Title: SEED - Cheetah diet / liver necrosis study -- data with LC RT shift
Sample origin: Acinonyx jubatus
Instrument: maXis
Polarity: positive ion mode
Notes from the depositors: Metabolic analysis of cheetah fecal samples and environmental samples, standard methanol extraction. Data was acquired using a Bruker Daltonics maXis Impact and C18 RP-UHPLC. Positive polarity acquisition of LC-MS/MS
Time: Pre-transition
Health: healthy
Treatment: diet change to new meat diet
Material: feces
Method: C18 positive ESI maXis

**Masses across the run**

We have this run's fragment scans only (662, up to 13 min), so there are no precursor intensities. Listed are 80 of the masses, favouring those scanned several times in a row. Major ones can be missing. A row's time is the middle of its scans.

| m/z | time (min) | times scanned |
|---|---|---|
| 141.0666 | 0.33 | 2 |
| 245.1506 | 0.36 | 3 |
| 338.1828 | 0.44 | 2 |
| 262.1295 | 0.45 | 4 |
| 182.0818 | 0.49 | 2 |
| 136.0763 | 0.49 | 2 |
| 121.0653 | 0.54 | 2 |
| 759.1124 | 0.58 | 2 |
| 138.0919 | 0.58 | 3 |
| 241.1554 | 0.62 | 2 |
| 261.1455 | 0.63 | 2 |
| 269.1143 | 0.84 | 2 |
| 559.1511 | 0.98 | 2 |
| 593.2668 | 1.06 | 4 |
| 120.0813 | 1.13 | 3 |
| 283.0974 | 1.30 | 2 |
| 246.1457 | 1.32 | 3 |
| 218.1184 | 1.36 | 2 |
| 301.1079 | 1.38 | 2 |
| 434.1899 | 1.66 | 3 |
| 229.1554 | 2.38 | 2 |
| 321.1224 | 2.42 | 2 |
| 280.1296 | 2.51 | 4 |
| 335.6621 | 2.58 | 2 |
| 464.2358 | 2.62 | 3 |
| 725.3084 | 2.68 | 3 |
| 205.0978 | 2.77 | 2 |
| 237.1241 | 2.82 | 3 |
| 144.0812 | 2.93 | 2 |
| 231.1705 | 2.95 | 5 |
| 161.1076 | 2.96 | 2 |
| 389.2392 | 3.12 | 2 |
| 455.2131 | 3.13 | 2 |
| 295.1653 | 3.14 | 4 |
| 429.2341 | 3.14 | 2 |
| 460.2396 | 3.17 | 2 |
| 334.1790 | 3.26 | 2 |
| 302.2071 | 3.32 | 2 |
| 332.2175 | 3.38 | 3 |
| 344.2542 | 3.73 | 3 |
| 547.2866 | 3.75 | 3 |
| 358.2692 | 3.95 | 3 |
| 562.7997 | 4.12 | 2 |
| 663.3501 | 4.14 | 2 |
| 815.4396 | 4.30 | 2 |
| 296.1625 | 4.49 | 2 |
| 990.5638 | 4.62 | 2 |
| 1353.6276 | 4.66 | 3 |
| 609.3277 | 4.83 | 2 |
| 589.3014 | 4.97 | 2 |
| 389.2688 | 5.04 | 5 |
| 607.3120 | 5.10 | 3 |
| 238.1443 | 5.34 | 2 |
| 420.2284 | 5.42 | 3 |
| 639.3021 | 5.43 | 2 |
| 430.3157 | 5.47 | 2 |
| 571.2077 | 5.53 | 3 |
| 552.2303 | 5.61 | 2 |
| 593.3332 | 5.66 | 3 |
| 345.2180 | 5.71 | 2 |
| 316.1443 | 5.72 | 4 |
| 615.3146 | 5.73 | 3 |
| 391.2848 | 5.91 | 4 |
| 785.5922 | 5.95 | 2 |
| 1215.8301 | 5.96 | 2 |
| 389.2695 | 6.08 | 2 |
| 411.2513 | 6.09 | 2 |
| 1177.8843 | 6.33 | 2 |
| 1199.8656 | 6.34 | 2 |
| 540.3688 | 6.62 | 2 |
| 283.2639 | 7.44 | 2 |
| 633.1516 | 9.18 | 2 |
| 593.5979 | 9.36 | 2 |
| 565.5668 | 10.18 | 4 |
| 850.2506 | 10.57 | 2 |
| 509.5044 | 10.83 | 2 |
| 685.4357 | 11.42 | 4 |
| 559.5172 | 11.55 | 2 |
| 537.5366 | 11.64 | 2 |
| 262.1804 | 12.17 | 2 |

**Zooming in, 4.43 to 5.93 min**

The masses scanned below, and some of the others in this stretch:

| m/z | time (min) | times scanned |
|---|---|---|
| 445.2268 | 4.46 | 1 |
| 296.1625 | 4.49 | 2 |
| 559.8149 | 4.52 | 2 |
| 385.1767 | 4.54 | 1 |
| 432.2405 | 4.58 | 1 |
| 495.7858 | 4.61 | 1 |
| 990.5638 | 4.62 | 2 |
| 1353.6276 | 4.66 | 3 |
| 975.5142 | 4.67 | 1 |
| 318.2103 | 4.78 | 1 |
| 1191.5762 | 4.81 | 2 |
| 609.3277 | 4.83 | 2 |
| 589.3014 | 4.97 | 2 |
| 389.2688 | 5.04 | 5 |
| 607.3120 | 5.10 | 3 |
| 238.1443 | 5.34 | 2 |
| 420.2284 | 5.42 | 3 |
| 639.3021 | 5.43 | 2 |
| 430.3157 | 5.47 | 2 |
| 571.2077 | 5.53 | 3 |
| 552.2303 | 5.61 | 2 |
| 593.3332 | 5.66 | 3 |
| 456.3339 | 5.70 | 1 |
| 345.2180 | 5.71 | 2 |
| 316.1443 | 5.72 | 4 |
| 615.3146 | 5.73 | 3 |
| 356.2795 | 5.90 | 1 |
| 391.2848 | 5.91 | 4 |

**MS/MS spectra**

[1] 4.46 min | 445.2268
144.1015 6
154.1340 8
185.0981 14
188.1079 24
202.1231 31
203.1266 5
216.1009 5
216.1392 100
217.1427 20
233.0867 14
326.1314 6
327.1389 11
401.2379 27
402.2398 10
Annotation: Precursor loses CO2 to 401.2379. By mass alone: 154.1340 C8H16N3+. No formula scored well. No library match.

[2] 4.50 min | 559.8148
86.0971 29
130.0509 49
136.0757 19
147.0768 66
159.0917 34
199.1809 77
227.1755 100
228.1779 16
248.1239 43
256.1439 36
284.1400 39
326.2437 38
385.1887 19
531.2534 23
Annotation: By mass alone: 159.0917 C10H11N2+, 147.0768 C5H11N2O3+, 130.0509 C5H8NO3+, 86.0971 C5H12N+. Possible markers: 159.0917 (tryptophan immonium), 86.0971 (leucine or isoleucine immonium). No formula scored well. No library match.

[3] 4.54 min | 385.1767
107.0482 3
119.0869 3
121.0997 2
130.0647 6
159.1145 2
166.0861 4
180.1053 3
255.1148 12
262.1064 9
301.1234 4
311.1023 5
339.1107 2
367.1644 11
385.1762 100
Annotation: Ion C21H25N2O5+, likely [M+H]+ of C21H24N2O5; structure open. Estimated probability 0.71.
Peaks: 385.1762 C21H25N2O5+ precursor | 367.1644 C21H23N2O4+ loss of H2O | 339.1107 C19H17NO5+• | 311.1023 C17H15N2O4+ loss of C4H10O | 255.1148 C15H15N2O2+ | 166.0861 C9H12NO2+ | 130.0647 C9H8N+ | 119.0869 C9H11+

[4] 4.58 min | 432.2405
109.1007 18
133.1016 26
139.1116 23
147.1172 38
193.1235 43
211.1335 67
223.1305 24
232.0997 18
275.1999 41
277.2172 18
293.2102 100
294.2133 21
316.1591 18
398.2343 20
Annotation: Ion formula probably C21H38NO6S+. Estimated probability 0.65.
Peaks: 316.1591 C15H26NO4S+ | 293.2102 C18H29O3+ | 277.2172 C18H29O2+ | 275.1999 C18H27O2+ | 232.0997 C10H18NO3S+ | 211.1335 C12H19O3+ | 193.1235 C12H17O2+ | 147.1172 C11H15+ | 139.1116 C9H15O+ | 133.1016 C10H13+ | 109.1007 C8H13+

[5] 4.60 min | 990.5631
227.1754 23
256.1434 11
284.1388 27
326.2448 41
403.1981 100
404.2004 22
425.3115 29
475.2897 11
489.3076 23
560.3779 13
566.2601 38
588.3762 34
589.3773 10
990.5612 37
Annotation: Ion formula probably C51H76N9O11+. Estimated probability 0.67.
Peaks: 990.5612 C51H76N9O11+ precursor | 326.2448 C17H32N3O3+ | 227.1754 C12H23N2O2+

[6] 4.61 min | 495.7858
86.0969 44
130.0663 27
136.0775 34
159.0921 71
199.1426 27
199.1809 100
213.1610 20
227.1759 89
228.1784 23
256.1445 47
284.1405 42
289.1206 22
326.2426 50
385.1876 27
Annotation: By mass alone: 159.0921 C10H11N2+, 130.0663 C9H8N+, 86.0969 C5H12N+. Possible markers: 159.0921 (tryptophan immonium), 130.0663 (indole methylene), 86.0969 (leucine or isoleucine immonium). No formula scored well. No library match.

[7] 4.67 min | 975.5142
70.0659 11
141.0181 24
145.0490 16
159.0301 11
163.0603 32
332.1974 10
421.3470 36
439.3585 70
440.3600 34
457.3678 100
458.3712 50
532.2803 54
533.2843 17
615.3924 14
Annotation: By mass alone: 70.0659 C4H8N+. No formula scored well. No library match.

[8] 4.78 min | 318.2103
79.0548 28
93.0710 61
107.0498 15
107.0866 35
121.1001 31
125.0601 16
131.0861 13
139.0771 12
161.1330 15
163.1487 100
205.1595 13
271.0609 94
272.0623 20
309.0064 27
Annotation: By mass alone: 107.0866 C8H11+, 107.0498 C7H7O+, 93.0710 C7H9+, 79.0548 C6H7+. No formula scored well. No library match.

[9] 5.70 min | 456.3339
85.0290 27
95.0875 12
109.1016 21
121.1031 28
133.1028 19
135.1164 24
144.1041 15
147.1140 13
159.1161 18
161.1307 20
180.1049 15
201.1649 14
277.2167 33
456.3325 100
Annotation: Ion formula probably C25H46NO6+. A better scan would help confirm this.

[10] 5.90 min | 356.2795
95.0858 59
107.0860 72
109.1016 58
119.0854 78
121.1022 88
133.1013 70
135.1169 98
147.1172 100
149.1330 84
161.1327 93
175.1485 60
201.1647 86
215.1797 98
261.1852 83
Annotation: Tentatively the lipid CAR 13:1 (C20H38NO4, [M]+). A better scan would help confirm this. Estimated probability 0.67.
Peaks: 261.1852 C17H25O2+ | 175.1485 C13H19+ | 161.1327 C12H17+ | 149.1330 C11H17+ | 147.1172 C11H15+ | 135.1169 C10H15+ | 133.1013 C10H13+ | 121.1022 C9H13+ | 119.0854 C9H11+ | 109.1016 C8H13+ | 107.0860 C8H11+ | 95.0858 C7H11+

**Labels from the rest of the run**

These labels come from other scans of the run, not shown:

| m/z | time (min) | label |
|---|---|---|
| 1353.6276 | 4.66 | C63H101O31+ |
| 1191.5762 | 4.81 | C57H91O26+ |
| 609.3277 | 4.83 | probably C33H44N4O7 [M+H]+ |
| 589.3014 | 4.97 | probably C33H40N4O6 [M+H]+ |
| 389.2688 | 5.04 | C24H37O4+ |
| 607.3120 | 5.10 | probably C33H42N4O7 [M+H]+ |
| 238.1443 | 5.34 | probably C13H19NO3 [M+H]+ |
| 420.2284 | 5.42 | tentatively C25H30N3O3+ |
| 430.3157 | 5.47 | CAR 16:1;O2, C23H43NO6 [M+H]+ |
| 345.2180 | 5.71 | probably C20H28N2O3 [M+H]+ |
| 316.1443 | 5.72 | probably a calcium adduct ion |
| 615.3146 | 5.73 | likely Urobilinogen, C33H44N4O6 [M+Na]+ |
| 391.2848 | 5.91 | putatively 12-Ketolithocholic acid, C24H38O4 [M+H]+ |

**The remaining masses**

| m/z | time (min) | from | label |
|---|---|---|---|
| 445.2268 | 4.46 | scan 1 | unassigned |
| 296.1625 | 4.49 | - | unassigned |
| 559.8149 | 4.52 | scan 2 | unassigned |
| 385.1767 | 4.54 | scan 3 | probably C21H24N2O5 [M+H]+ |
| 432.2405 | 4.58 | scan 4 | tentatively C21H38NO6S+ |
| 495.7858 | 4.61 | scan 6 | unassigned |
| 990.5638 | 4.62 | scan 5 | tentatively C51H76N9O11+ |
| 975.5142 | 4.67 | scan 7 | unassigned |
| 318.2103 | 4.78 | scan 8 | unassigned |
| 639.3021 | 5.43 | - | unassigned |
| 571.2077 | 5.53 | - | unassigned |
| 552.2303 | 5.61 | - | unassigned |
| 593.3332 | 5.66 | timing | probably [M+H]+ of the molecule that gives 615.3146 (likely Urobilinogen) |
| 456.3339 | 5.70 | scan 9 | tentatively C25H46NO6+ |
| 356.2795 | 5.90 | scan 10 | tentatively CAR 13:1, C20H38NO4 [M]+ |

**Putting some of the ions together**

- At 5.73 min, 2 masses probably come from one molecule, likely Urobilinogen (C33H44N4O6): 615.3146 [M+Na]+ and 593.3332 [M+H]+.